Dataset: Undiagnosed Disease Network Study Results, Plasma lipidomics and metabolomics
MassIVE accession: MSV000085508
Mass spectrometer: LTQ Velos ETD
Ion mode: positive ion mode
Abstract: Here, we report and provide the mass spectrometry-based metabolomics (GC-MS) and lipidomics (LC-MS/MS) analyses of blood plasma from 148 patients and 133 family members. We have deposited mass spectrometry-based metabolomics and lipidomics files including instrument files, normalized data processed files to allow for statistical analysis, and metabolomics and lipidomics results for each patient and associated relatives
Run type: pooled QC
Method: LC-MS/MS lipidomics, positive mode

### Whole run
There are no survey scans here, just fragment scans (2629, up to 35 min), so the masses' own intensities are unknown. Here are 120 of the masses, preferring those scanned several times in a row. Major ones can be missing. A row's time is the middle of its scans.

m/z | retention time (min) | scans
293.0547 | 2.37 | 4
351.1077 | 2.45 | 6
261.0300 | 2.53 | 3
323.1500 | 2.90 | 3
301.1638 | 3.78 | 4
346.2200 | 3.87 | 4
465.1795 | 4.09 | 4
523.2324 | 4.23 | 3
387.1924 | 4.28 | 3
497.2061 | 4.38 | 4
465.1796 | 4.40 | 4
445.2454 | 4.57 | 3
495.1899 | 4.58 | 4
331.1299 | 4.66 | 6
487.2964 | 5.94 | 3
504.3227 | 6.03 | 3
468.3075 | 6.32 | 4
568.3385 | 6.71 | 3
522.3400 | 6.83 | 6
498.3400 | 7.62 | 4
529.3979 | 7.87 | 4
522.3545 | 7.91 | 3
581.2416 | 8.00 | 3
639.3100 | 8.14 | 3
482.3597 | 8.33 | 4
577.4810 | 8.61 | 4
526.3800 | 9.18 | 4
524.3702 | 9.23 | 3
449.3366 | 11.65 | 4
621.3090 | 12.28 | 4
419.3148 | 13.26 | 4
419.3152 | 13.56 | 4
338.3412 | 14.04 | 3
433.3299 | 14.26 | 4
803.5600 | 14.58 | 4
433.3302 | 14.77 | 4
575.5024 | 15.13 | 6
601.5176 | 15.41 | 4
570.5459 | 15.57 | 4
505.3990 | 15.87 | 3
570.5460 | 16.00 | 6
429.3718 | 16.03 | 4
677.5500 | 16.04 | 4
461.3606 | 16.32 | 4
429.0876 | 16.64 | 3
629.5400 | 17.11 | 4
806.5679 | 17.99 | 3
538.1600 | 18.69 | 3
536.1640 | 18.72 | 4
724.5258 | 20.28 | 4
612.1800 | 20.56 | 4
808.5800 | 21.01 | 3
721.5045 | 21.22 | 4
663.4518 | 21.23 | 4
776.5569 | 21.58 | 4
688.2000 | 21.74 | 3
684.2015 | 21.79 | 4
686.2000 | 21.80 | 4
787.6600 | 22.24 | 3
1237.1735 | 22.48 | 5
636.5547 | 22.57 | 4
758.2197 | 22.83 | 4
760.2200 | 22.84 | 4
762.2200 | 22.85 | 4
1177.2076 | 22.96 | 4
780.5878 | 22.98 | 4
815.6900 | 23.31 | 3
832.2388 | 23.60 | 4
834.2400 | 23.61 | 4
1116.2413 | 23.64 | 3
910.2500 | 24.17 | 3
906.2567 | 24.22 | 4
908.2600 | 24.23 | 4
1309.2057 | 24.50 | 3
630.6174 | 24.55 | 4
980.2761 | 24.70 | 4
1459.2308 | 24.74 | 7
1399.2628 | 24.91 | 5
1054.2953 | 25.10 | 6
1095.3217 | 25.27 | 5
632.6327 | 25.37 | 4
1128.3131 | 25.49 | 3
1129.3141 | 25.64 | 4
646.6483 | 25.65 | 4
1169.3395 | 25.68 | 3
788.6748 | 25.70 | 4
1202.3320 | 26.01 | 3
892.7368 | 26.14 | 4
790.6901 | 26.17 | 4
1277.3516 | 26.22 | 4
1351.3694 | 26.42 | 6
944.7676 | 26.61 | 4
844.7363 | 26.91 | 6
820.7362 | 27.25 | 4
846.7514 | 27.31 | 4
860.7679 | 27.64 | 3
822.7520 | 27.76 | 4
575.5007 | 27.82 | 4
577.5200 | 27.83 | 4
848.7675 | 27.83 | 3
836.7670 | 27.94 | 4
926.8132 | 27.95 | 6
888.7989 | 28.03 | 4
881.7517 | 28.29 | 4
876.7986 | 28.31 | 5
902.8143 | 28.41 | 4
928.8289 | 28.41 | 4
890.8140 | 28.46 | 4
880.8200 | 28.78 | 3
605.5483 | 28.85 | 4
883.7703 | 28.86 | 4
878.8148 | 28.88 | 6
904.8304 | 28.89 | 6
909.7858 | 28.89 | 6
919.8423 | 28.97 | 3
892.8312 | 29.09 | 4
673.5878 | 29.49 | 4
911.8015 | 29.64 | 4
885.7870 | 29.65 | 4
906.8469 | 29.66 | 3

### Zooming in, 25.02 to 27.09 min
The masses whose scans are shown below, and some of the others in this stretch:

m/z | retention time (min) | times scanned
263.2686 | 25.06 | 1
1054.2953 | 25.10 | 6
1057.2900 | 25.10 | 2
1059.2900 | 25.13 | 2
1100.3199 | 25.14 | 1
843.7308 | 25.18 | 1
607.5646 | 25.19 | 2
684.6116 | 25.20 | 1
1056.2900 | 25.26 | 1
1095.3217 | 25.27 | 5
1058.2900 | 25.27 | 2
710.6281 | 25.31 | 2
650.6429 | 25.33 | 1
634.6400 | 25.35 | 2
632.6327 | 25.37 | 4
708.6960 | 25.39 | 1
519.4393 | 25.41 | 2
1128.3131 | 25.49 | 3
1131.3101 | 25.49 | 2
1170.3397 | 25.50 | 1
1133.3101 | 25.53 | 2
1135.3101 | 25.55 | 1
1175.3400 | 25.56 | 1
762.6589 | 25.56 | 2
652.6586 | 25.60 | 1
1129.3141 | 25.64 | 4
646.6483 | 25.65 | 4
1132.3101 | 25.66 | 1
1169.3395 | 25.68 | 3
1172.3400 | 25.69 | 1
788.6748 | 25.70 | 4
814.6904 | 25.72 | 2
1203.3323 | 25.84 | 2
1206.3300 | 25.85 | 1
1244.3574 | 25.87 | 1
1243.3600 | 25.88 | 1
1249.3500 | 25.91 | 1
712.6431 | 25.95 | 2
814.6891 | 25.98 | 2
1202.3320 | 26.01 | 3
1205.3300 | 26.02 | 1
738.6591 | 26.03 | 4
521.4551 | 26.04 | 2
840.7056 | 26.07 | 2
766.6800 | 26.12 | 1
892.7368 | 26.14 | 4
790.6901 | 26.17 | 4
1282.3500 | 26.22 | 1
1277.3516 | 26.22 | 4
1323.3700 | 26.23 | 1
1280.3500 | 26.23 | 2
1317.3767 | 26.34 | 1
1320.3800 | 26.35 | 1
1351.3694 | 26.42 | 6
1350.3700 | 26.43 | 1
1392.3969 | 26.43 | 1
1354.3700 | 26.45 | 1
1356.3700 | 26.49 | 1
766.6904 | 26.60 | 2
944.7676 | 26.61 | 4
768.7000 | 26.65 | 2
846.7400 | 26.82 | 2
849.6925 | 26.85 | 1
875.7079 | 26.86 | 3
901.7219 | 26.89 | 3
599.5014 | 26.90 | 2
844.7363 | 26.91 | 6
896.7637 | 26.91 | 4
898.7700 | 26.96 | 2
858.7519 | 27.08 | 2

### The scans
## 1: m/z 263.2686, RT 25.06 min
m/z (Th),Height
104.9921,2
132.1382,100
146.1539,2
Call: Ion formula probably C14H35N2O2+.
Fragment ions:
  132.1382 = C7H18NO+

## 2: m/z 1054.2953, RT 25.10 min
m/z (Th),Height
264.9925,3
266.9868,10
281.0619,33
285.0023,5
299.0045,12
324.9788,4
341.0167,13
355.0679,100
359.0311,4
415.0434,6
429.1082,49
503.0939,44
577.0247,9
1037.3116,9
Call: Reads as siloxane background ion. A better scan would help confirm this.

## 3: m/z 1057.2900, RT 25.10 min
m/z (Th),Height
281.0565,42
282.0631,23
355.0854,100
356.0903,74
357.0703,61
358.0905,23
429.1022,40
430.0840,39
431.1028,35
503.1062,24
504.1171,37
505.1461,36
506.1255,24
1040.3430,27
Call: Reads as siloxane background ion. A better scan would help confirm this.

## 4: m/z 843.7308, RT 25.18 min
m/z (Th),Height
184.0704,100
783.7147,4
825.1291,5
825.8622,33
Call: Ion formula probably C49H100N2O6P+. A better scan would help confirm this.

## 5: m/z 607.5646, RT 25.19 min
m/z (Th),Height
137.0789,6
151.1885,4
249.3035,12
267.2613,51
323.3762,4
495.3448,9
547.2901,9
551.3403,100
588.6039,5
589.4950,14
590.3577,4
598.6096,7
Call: Ion formula probably C39H75O4+.

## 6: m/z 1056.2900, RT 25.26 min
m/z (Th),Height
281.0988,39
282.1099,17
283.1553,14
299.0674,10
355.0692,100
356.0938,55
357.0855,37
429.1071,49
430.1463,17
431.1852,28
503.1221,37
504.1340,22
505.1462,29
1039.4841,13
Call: Reads as siloxane background ion. A better scan would help confirm this.

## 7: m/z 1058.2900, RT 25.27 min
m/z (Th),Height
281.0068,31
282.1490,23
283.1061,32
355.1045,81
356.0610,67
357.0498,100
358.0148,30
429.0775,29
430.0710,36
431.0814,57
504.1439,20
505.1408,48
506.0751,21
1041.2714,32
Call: Reads as siloxane background ion. A better scan would help confirm this.

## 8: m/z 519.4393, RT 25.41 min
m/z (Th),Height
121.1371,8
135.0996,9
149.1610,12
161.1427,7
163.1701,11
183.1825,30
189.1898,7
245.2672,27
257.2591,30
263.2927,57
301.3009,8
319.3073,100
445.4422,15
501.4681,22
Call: Ion formula probably C33H59O4+. A better scan would help confirm this.

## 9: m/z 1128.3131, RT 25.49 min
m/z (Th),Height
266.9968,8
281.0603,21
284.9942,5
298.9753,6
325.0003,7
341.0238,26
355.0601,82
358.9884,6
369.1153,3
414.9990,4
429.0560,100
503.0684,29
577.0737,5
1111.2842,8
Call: Reads as siloxane background ion. A better scan would help confirm this.

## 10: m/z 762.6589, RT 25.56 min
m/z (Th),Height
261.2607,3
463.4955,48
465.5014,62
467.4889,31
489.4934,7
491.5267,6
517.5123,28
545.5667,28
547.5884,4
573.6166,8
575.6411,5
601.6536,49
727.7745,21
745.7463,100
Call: Ion formula C47H88NO6+; adduct and structure open. A better scan would help confirm this.

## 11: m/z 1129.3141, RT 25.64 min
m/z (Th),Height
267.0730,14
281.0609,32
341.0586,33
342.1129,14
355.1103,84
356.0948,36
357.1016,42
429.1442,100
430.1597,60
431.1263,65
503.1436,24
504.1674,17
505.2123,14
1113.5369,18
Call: Reads as siloxane background ion. A better scan would help confirm this.

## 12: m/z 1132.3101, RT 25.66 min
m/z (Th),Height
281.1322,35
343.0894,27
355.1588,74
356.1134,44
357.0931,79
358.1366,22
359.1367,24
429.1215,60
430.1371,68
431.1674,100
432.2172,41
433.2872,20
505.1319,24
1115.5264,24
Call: Reads as siloxane background ion. A better scan would help confirm this.

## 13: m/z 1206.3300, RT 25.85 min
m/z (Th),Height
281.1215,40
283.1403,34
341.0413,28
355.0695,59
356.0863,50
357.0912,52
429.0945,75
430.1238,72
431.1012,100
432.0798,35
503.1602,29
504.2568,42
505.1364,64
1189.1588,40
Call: Reads as siloxane background ion. A better scan would help confirm this.

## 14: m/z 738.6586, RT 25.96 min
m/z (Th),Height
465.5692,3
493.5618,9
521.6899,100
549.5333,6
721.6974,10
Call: Ion formula C45H88NO6+; adduct and structure open. A better scan would help confirm this. Some main peaks are unassigned, so the spectrum may be mixed.

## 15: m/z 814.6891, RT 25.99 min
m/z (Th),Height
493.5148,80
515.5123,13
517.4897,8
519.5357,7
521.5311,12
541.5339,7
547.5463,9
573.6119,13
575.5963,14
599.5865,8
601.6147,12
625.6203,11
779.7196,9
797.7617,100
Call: Ion formula probably C51H92NO6+. A better scan would help confirm this.

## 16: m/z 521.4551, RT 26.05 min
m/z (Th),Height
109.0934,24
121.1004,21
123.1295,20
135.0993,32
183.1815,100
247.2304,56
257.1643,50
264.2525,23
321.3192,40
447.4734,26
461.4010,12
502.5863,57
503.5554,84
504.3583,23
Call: Ion formula C33H61O4+; adduct and structure open. A better scan would help confirm this.

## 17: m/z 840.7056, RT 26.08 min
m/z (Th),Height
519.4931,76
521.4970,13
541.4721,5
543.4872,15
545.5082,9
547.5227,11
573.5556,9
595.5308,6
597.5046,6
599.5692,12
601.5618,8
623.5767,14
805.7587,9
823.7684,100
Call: Ion formula probably C53H94NO6+.

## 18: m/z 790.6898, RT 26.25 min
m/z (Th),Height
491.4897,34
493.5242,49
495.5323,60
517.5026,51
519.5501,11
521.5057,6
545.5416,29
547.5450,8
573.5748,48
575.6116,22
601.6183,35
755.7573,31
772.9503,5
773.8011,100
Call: Ion formula probably C49H92NO6+. A better scan would help confirm this.

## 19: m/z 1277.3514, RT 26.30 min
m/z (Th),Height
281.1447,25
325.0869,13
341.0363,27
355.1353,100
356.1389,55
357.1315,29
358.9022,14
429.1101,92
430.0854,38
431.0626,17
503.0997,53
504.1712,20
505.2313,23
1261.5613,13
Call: Reads as siloxane background ion. A better scan would help confirm this.

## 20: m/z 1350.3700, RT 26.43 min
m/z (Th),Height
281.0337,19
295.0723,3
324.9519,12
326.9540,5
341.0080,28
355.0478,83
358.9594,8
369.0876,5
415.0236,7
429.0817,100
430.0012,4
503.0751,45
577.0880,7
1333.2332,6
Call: Reads as siloxane background ion. A better scan would help confirm this.

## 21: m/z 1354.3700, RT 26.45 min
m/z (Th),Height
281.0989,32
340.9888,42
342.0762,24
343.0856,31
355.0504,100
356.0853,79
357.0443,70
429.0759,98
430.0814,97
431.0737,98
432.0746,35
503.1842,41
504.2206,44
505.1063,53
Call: Reads as siloxane background ion. A better scan would help confirm this.

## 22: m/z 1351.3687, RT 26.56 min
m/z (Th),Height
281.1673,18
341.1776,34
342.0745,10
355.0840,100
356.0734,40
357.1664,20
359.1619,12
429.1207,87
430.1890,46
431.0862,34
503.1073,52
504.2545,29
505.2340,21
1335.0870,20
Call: Reads as siloxane background ion. A better scan would help confirm this.

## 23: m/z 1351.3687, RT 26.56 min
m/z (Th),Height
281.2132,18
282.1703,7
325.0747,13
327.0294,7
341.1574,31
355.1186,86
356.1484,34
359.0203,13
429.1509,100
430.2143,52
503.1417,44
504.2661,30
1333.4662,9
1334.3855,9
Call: Reads as siloxane background ion. A better scan would help confirm this.

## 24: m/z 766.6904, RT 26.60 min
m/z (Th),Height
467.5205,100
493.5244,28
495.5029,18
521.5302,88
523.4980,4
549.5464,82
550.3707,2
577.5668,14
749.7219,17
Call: Ion formula C47H92NO6+; adduct and structure open. Likely class: Glycerolipids. A better scan would help confirm this.
Fragment ions:
  521.5302 = C35H69O2+

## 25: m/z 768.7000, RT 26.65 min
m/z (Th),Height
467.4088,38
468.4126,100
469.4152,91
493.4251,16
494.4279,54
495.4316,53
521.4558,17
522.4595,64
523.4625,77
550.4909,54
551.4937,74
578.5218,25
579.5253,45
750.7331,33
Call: Ion formula probably C47H92NO6+. What was isolated is the M+2 isotope of that ion.

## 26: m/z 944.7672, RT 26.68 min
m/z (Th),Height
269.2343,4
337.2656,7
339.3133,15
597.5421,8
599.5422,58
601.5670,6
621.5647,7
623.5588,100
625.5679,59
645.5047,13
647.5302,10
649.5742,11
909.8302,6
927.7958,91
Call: Ion formula probably C61H102NO6+. A better scan would help confirm this.
Fragment ions:
  649.5742 = C41H77O5+
  645.5047 = C40H69O6+
  625.5679 = C46H73+
  623.5588 = C39H75O5+
  601.5670 = C44H73+
  599.5422 = C43H69N+•
  597.5421 = C37H73O5+

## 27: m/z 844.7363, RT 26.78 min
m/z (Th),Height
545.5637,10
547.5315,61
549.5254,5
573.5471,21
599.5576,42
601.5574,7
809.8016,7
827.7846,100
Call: Ion formula C53H98NO6+; adduct and structure open. A better scan would help confirm this.
Fragment ions:
  601.5574 = C40H73O3+
  599.5576 = C37H75O5+
  545.5637 = C38H73O+

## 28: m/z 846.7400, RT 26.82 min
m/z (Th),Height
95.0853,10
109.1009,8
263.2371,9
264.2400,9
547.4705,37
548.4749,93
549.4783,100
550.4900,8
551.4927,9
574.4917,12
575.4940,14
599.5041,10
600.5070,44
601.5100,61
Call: Ion formula probably C53H98NO6+. What was isolated is the M+2 isotope of that ion.

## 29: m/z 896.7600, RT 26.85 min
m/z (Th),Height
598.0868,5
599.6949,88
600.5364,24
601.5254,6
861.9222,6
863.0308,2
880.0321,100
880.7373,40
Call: Ion formula probably C57H100NO6+. What was isolated is the M+2 isotope of that ion.

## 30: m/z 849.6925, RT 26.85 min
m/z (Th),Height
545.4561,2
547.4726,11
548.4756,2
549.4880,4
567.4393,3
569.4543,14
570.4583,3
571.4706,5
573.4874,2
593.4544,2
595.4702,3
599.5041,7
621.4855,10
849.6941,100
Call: Ion formula probably C53H94NaO6+.
Fragment ions:
  849.6941 = C53H94NaO6+ precursor
  621.4855 = C39H66NaO4+
  599.5041 = C39H67O4+
  593.4544 = C37H62NaO4+
  549.4880 = C35H65O4+
  547.4726 = C35H63O4+

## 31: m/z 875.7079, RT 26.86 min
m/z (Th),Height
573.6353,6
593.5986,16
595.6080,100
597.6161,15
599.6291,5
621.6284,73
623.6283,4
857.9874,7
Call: Ion formula C55H96NaO6+; adduct and structure open. Likely class: Glycerolipids. A better scan would help confirm this.
Fragment ions:
  597.6161 = C39H81O3+
  573.6353 = C41H81+

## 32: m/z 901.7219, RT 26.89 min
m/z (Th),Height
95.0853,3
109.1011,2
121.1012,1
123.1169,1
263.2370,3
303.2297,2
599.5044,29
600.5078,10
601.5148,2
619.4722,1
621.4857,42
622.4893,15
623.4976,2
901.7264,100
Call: Ion formula probably C57H98NaO6+.
Fragment ions:
  901.7264 = C57H98NaO6+ precursor
  623.4976 = C39H68NaO4+
  599.5044 = C39H67O4+
  263.2370 = C18H31O+
  109.1011 = C8H13+
  95.0853 = C7H11+

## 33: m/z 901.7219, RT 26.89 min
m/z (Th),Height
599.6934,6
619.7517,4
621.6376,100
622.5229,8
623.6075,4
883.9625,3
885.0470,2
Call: Ion formula C57H98NaO6+; adduct and structure open. Another ion of the same compound would help confirm this.

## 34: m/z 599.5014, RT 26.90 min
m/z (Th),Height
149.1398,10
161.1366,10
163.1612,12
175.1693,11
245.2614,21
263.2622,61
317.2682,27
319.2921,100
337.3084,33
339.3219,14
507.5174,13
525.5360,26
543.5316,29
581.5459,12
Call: Ion formula probably C39H67O4+.

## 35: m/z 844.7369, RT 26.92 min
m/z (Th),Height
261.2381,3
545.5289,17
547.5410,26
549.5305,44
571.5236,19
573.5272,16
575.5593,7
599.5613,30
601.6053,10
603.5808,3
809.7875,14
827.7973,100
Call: Ion formula C53H98NO6+; adduct and structure open. A better scan would help confirm this.

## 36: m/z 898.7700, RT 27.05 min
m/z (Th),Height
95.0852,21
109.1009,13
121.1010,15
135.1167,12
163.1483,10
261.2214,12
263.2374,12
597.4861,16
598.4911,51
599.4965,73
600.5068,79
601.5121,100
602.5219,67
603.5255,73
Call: Ion formula C57H102NO6+; adduct and structure open. What was isolated is the M+2 isotope of that ion.

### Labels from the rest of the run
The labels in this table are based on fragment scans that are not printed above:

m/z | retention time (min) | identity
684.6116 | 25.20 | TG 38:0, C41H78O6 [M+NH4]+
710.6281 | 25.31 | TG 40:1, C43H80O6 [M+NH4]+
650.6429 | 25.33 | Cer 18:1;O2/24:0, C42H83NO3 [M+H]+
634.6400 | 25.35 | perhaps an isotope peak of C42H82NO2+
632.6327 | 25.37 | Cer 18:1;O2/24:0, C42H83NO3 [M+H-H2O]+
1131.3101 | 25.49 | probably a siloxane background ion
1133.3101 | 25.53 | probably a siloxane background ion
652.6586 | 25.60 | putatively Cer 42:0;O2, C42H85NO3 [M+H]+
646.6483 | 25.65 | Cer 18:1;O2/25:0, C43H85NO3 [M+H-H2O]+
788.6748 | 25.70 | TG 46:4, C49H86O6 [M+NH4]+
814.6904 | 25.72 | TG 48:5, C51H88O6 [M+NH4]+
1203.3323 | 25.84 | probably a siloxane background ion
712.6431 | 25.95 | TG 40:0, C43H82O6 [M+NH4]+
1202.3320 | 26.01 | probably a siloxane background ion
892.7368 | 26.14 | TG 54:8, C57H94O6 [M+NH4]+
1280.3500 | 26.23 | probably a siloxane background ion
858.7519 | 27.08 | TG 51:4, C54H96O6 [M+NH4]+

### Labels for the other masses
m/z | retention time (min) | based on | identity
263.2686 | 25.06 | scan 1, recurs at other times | tentatively C14H35N2O2+ (perhaps background, or a peak's tail)
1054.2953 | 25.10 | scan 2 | probably a siloxane background ion
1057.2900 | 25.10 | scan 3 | probably a siloxane background ion
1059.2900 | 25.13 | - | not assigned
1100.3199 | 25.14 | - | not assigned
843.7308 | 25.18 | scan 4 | tentatively C49H100N2O6P+
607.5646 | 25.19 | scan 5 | tentatively C39H75O4+
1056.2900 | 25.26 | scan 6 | probably a siloxane background ion
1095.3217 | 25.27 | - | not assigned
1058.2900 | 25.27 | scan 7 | probably a siloxane background ion
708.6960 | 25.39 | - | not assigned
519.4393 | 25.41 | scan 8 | tentatively C33H59O4+
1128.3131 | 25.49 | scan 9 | probably a siloxane background ion
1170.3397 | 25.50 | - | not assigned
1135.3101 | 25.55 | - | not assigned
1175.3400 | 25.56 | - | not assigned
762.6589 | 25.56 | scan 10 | probably C47H88NO6+
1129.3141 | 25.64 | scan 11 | probably a siloxane background ion
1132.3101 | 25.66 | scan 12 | probably a siloxane background ion
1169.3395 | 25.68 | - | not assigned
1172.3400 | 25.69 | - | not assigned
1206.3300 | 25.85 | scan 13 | probably a siloxane background ion
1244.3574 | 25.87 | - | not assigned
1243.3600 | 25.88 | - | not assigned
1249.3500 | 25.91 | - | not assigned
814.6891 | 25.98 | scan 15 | tentatively C51H92NO6+
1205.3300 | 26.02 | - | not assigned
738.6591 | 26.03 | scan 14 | probably C45H88NO6+ (the spectrum may be mixed)
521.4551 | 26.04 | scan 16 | probably C33H61O4+
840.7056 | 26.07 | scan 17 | tentatively C53H94NO6+
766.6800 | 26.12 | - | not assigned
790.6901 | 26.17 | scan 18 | tentatively C49H92NO6+
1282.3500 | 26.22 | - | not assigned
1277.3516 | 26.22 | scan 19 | probably a siloxane background ion
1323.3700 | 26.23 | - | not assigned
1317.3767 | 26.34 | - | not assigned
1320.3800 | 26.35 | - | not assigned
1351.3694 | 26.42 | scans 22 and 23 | probably a siloxane background ion
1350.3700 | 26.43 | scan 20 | probably a siloxane background ion
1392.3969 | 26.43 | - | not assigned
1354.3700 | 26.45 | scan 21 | probably a siloxane background ion
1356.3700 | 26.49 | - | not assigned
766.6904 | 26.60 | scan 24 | probably C47H92NO6+
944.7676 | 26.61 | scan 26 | tentatively C61H102NO6+
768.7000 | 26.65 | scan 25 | perhaps an isotope peak of C47H92NO6+
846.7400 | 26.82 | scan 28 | perhaps an isotope peak of C53H98NO6+
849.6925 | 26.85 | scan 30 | tentatively C53H94NaO6+
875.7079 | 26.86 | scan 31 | probably C55H96NaO6+
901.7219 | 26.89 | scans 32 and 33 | tentatively C57H98NaO6+
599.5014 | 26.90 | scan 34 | tentatively C39H67O4+
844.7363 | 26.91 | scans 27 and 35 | probably C53H98NO6+
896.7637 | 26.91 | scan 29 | perhaps an isotope peak of C57H100NO6+
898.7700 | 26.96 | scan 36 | perhaps an isotope peak of C57H102NO6+